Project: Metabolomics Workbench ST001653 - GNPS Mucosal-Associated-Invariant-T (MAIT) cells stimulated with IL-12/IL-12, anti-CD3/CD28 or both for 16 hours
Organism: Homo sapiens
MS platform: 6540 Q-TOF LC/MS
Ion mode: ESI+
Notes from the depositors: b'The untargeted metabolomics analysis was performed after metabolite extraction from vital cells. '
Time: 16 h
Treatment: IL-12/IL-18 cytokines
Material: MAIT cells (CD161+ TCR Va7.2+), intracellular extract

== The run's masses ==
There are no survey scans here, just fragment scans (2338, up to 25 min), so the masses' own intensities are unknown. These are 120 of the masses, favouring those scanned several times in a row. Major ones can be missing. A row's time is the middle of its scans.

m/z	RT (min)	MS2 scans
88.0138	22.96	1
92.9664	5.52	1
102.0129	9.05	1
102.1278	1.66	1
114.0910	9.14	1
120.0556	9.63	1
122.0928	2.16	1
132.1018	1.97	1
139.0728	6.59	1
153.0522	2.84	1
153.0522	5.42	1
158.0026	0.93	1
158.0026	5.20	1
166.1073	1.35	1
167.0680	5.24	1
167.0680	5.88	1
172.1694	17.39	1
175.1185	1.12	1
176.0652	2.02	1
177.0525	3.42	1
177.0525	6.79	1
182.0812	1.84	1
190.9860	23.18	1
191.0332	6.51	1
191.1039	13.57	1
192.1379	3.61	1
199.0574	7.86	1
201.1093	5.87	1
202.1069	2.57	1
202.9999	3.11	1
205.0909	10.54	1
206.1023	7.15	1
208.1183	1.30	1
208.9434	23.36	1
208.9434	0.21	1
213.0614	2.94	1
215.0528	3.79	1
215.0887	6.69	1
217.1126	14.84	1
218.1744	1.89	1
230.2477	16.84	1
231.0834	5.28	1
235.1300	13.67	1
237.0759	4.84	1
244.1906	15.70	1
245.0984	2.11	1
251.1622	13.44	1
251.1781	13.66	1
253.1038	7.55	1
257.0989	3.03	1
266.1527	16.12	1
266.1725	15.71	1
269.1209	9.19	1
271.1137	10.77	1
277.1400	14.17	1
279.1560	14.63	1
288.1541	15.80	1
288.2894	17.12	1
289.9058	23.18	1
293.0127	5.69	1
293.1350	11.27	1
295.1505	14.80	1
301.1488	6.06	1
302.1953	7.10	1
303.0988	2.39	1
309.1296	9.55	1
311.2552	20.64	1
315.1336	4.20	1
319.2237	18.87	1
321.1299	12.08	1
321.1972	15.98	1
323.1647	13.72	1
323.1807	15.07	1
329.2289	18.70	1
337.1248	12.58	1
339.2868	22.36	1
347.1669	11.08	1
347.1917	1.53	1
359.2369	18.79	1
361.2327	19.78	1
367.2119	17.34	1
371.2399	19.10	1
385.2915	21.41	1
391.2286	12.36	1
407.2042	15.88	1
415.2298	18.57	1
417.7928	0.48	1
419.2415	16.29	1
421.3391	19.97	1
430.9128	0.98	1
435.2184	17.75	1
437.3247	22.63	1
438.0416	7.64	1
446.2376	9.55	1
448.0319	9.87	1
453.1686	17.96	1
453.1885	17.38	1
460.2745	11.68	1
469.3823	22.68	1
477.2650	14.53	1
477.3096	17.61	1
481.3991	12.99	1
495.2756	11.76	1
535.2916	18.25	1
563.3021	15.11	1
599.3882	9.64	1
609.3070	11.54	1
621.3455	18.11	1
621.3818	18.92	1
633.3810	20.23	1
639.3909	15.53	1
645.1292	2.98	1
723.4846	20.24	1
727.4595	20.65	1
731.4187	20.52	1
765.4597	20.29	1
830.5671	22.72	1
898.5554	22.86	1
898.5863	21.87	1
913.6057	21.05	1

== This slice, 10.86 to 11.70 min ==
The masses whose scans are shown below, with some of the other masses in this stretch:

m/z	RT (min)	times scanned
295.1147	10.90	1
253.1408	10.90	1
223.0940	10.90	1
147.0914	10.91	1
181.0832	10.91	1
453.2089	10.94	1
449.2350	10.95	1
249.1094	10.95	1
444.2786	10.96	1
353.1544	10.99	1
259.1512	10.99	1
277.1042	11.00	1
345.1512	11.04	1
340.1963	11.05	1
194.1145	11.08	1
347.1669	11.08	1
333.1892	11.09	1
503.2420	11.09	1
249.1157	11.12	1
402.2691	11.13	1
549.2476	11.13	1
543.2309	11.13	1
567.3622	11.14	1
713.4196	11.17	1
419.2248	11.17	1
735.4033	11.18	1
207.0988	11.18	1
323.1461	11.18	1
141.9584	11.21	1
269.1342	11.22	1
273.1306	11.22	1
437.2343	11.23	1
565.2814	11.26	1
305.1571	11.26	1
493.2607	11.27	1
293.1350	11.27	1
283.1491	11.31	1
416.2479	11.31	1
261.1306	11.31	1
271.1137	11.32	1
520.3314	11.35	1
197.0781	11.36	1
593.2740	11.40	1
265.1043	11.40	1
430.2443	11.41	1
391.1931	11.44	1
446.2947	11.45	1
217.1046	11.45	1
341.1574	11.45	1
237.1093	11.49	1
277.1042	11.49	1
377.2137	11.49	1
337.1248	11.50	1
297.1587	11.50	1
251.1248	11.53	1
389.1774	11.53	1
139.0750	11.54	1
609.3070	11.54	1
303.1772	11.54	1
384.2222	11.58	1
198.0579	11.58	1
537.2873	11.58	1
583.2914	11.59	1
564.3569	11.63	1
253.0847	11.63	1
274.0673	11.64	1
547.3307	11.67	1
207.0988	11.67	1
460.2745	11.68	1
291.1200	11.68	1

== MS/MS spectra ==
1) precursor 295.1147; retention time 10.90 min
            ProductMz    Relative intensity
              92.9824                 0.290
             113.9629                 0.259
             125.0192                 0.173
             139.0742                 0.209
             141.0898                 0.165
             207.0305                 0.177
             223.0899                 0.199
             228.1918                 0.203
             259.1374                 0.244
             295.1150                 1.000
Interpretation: Losses from the precursor: HCl to 259.1374.

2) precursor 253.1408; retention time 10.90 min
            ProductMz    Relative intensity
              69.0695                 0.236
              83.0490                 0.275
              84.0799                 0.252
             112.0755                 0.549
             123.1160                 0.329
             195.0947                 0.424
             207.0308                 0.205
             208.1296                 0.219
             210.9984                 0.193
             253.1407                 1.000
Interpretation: Unassigned.

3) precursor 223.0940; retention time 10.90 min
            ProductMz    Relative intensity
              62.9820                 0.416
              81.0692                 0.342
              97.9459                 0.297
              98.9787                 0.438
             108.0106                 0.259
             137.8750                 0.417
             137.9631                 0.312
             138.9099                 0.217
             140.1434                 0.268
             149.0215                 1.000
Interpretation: Ion formula probably C10H16NaO4+. Much of the strong signal is not assigned to this ion.

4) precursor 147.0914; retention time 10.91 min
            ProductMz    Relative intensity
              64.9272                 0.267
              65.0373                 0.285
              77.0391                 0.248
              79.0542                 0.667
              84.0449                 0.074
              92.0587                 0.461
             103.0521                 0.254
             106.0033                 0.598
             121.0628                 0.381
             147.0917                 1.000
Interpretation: C9H11N2+; most likely C9H10N2 as [M+H]+. No structure assigned.

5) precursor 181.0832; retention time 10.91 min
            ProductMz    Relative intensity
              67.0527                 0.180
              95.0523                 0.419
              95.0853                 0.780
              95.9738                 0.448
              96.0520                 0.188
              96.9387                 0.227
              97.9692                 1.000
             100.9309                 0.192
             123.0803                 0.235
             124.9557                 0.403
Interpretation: Ion formula probably C8H14NaO3+. This spectrum alone may not be enough to confirm it. Much of the strong signal is not assigned to this ion.

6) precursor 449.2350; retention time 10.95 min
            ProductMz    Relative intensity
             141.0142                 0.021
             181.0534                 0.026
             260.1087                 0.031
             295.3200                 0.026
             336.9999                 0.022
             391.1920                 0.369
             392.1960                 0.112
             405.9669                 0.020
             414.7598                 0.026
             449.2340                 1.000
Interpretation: C19H38NaO10+; most likely C19H38O10 as [M+Na]+. No structure assigned. Another ion of the same compound would help confirm this. Estimated probability 0.73.
Annotated peaks:
- 391.1920 = C16H32NaO9+ loss of C3H6O
- 449.2340 = C19H38NaO10+ precursor

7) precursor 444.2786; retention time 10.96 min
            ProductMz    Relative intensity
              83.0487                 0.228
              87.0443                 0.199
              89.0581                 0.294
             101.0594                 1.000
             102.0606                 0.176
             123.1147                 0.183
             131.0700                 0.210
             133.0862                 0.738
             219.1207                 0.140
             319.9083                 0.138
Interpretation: Appears at about the same time as scan 6, and together they fit one molecule, C19H38O10, as [M+Na]+ there and [M+NH4]+ here. That would make the ion C19H42NO10+.
Annotated peaks:
- 83.0487 = C5H7O+
- 87.0443 = C4H7O2+
- 101.0594 = C5H9O2+
- 131.0700 = C6H11O3+
- 133.0862 = C6H13O3+

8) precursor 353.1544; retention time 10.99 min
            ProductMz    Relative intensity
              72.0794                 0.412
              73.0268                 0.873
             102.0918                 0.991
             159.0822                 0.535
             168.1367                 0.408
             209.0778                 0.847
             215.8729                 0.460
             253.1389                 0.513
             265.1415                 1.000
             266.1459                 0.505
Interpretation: No annotation.

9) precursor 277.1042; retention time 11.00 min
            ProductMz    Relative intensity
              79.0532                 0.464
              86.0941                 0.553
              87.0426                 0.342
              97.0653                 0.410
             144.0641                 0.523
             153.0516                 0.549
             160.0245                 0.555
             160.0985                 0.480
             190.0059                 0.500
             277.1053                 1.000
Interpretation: No annotation.

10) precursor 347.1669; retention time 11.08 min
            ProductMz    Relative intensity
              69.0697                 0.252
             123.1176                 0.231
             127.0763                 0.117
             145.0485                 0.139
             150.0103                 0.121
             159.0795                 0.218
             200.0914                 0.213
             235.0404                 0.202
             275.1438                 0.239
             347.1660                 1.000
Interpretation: Unassigned.

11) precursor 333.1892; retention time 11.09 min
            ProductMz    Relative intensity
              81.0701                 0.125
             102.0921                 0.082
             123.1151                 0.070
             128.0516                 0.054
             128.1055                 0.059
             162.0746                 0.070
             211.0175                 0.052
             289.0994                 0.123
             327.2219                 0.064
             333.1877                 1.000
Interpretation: Unassigned.

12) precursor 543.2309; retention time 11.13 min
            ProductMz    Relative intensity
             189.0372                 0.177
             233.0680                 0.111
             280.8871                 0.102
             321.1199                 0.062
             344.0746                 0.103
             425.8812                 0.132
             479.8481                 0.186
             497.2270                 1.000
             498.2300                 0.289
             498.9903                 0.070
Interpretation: Candidate ion formulas, none certain: C32H35N2O4S+, score 0.31. Losses from the precursor: CH2O2 to 497.2270.

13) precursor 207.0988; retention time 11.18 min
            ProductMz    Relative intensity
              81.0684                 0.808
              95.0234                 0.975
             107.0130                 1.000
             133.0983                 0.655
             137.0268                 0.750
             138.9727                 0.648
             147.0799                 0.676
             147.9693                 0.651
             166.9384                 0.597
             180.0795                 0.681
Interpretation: Losses from the precursor: C2H2O3 to 133.0983.

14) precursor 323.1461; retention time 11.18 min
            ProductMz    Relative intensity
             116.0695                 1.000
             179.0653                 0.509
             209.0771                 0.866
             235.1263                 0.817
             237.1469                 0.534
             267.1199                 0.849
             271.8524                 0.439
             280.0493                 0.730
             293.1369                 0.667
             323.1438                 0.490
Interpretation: Losses from the precursor: C3H2O3 to 237.1469.

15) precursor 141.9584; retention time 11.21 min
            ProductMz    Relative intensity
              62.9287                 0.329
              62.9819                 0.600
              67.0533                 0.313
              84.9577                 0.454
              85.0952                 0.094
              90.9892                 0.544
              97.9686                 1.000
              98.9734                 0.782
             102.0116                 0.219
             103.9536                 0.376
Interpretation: Likely inorganic or metal-containing ion. This scan alone may not settle the call. Estimated probability 0.78.

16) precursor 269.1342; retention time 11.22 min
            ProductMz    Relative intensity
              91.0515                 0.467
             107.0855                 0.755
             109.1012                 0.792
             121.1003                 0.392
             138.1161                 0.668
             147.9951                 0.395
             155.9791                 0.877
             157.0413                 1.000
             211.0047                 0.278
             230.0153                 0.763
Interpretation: Not annotated.

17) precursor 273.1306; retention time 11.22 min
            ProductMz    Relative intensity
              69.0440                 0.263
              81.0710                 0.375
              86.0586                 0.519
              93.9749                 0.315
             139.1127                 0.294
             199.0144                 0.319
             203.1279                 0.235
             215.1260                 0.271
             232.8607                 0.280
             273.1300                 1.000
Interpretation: No annotation.

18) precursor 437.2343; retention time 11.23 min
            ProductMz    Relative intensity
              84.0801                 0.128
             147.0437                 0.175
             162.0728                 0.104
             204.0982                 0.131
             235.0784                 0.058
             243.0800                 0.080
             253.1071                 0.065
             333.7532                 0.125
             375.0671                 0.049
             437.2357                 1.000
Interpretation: Not annotated.

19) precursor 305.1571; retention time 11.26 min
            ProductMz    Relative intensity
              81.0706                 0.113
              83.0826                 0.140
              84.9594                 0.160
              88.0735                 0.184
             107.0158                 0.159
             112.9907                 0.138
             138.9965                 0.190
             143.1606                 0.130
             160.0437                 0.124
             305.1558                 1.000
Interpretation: No annotation.

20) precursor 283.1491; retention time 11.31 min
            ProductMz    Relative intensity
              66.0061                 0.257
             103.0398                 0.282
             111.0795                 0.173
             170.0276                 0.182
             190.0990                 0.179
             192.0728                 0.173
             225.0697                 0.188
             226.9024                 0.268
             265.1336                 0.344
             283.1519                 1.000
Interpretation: Unassigned.

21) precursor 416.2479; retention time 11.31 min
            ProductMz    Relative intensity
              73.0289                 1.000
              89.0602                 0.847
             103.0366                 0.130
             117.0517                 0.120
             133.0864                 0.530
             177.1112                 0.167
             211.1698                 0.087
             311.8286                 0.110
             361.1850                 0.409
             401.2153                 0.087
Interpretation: Tentatively O=C(O)CCOCCOCCOCCOCCOCCOCCOCCO (C17H34O10, [M+NH4]+). Estimated probability 0.68.
Annotated peaks:
- 73.0289 = C3H5O2+
- 89.0602 = C4H9O2+
- 133.0864 = C6H13O3+
- 177.1112 = C8H17O4+
- 211.1698 = C13H23O2+
Possible structures for C17H34O10 [M+NH4]+ (probability):
- O=C(O)CCOCCOCCOCCOCCOCCOCCOCCO 0.68
- something else 0.32

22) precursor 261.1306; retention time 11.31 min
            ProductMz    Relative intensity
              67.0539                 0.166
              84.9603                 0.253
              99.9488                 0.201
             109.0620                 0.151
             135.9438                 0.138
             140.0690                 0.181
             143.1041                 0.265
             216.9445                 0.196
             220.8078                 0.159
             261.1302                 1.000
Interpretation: Unassigned.

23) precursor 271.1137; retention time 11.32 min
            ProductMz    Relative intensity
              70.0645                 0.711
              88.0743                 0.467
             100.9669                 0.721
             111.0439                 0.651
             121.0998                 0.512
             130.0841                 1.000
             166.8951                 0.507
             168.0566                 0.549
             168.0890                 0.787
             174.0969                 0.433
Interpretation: No annotation.

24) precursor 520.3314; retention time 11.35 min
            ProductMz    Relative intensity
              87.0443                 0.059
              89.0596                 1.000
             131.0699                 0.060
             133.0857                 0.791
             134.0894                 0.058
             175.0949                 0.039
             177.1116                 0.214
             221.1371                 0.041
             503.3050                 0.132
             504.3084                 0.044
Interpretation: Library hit: undecaethylene glycol; C22H46O12; [M+NH4]+; OCCOCCOCCOCCOCCOCCOCCOCCOCCOCCOCCO. Class: Organic oxygen compounds / Organooxygen compounds.
Annotated peaks:
- 87.0443 = C4H7O2+
- 89.0596 = C4H9O2+
- 131.0699 = C6H11O3+
- 133.0857 = C6H13O3+
- 177.1116 = C8H17O4+
- 221.1371 = C10H21O5+
- 503.3050 = C22H47O12+ loss of NH3

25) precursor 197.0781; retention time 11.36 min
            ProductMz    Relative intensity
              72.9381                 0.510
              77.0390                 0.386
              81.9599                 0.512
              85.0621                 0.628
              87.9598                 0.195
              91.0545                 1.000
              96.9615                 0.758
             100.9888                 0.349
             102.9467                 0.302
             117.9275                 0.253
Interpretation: Ion formula probably C8H14NaO4+. This scan alone may not settle the call. Much of the strong signal is not assigned to this ion.

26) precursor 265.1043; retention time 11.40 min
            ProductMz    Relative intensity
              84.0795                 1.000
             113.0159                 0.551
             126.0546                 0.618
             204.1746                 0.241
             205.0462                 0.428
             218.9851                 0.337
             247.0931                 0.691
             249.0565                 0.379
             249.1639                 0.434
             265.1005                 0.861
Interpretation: Losses from the precursor: H2O to 247.0931.

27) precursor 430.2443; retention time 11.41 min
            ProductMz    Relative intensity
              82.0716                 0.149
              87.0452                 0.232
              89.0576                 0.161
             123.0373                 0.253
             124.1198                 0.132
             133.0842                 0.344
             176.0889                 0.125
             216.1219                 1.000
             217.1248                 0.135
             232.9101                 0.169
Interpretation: Ion formula probably C21H36NO8+. This scan alone may not settle the call. Much of the strong signal is not assigned to this ion.

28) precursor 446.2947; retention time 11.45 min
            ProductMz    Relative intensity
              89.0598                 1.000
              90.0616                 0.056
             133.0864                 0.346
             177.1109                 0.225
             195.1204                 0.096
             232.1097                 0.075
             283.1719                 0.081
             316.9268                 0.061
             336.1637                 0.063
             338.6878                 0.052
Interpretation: Ion formula probably C19H44NO10+. Estimated probability 0.81.
Annotated peaks:
- 89.0598 = C4H9O2+
- 133.0864 = C6H13O3+
- 177.1109 = C8H17O4+
Possible structures for C19H40O10 [M+NH4]+ (probability):
- nonaethylene glycol monomethyl ether, COCCOCCOCCOCCOCCOCCOCCOCCOCCO 0.08
- COCC(COCC(COCC(COCCOCCOCCO)OC)OC)OC 0.05
- CC(COCCOCCOCCOCCO)OCCOCCOCCOCCO 0.03
- something else 0.84

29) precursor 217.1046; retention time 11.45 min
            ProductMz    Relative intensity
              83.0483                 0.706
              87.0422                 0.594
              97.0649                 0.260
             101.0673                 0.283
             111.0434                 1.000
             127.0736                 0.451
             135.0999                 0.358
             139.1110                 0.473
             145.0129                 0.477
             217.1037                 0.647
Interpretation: No annotation.

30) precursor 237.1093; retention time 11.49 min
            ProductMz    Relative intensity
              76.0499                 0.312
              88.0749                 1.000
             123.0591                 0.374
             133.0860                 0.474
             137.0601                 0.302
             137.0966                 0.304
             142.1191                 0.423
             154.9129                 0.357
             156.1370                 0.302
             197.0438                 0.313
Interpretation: No confident match or formula.

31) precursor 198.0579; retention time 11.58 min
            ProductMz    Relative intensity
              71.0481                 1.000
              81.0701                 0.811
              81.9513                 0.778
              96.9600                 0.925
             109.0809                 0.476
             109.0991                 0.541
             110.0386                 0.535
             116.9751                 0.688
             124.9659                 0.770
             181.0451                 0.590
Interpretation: Unassigned.

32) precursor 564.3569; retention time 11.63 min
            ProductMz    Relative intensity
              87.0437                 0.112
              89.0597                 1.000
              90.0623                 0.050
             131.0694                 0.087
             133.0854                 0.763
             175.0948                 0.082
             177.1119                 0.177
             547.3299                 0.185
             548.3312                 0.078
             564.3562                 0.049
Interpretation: dodecaethylene glycol, C24H50O13, [M+NH4]+, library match (level 2). SMILES OCCOCCOCCOCCOCCOCCOCCOCCOCCOCCOCCOCCO. (Organooxygen compounds).
Annotated peaks:
- 87.0437 = C4H7O2+
- 89.0597 = C4H9O2+
- 131.0694 = C6H11O3+
- 133.0854 = C6H13O3+
- 177.1119 = C8H17O4+
- 547.3299 = C24H51O13+ loss of NH3
- 564.3562 = C24H54NO13+ precursor

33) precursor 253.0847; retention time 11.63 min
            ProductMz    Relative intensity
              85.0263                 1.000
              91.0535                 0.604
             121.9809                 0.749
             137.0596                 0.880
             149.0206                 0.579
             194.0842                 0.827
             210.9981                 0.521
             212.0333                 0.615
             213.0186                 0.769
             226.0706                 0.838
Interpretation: Unassigned.

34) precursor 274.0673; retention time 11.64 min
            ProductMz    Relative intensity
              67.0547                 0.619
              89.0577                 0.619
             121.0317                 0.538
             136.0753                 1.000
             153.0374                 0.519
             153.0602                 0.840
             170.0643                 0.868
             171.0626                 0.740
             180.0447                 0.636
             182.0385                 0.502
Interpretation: Unknown.

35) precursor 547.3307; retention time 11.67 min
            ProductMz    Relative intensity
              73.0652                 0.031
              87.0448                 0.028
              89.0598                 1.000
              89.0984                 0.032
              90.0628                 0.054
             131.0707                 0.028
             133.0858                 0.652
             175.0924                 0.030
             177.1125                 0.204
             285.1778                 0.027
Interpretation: Elutes with scan 32, and together they fit one molecule, C24H50O13, as [M+NH4]+ there and [M+H]+ here. Likely dodecaethylene glycol, OCCOCCOCCOCCOCCOCCOCCOCCOCCOCCOCCOCCO (C24H50O13, [M+H]+). Estimated probability 0.82. Class: Organooxygen compounds.
Annotated peaks:
- 89.0598 = C4H9O2+
- 133.0858 = C6H13O3+
- 177.1125 = C8H17O4+
Possible structures for C24H50O13 [M+H]+ (probability):
- dodecaethylene glycol, OCCOCCOCCOCCOCCOCCOCCOCCOCCOCCOCCOCCO 0.82
- something else 0.18

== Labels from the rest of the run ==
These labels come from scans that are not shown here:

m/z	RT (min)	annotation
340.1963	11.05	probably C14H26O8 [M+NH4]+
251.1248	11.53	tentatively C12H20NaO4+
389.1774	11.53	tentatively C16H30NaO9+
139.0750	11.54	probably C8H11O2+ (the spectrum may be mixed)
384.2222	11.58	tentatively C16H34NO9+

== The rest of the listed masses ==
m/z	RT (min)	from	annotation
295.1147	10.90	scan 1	unknown
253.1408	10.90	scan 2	unknown
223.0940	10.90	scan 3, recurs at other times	tentatively C10H16NaO4+ (the spectrum may be mixed) (perhaps background, or a peak's tail)
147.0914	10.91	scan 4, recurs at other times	probably C9H10N2 [M+H]+ (perhaps background, or a peak's tail)
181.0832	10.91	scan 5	tentatively C8H14NaO3+ (the spectrum may be mixed)
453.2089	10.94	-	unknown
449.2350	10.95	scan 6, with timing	probably [M+Na]+ of the molecule that gives 444.2786 (C19H38O10)
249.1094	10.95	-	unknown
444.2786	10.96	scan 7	probably C19H38O10 [M+NH4]+
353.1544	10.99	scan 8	unknown
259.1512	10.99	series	likely an ethoxylated polymer, in a series 44.026 Da apart in neutral mass
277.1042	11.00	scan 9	unknown
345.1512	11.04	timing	probably [M+Na]+ of the molecule that gives 340.1963 (C14H26O8)
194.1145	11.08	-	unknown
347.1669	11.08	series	likely an ethoxylated polymer, in a series 44.026 Da apart in neutral mass
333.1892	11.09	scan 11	unknown
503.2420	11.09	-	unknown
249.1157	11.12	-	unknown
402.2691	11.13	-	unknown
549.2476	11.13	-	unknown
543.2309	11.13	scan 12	unknown
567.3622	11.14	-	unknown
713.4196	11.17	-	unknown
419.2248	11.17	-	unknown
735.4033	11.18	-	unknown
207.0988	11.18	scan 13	unknown
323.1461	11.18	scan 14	unknown
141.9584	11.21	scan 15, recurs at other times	probably an inorganic or metal-containing ion (perhaps background, or a peak's tail)
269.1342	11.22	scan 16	unknown
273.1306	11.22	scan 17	unknown
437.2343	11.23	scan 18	unknown
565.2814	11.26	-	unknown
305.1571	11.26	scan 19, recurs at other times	unknown (perhaps background, or a peak's tail)
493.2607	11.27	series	likely an ethoxylated polymer, in a series 44.026 Da apart in neutral mass
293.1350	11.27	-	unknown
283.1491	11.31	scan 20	unknown
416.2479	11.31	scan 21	tentatively O=C(O)CCOCCOCCOCCOCCOCCOCCOCCO, C17H34O10 [M+NH4]+, usually a lab contaminant
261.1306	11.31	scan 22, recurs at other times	unknown (perhaps background, or a peak's tail)
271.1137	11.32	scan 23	unknown
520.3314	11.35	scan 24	putatively undecaethylene glycol, C22H46O12 [M+NH4]+, usually a lab contaminant
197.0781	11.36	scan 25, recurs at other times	tentatively C8H14NaO4+ (the spectrum may be mixed) (perhaps background, or a peak's tail)
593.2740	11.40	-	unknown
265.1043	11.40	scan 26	unknown
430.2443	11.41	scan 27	tentatively C21H36NO8+ (the spectrum may be mixed)
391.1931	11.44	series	likely an ethoxylated polymer, in a series 44.026 Da apart in neutral mass
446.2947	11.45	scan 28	tentatively C19H44NO10+
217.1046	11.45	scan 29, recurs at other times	unknown (perhaps background, or a peak's tail)
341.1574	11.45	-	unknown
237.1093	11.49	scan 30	unknown
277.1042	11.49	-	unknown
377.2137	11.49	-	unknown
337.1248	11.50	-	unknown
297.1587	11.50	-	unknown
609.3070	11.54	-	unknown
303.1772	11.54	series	likely an ethoxylated polymer, in a series 44.026 Da apart in neutral mass
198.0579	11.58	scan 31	unknown
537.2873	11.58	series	likely an ethoxylated polymer, in a series 44.026 Da apart in neutral mass
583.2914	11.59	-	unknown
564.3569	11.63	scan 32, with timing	probably [M+NH4]+ of the molecule that gives 547.3307 (likely dodecaethylene glycol), usually a lab contaminant
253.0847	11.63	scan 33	unknown
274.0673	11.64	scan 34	unknown
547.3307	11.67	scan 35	likely dodecaethylene glycol, C24H50O13 [M+H]+, usually a lab contaminant
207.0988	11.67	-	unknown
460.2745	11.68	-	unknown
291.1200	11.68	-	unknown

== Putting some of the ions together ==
- At 10.96 min, 2 masses probably come from one molecule, C19H38O10: 444.2786 [M+NH4]+ and 449.2350 [M+Na]+.
- At 11.05 min, 2 masses probably come from one molecule, C14H26O8: 340.1963 [M+NH4]+ and 345.1512 [M+Na]+.
- At 11.67 min, 2 masses probably come from one molecule, likely dodecaethylene glycol (C24H50O13), usually a lab contaminant: 547.3307 [M+H]+ and 564.3569 [M+NH4]+.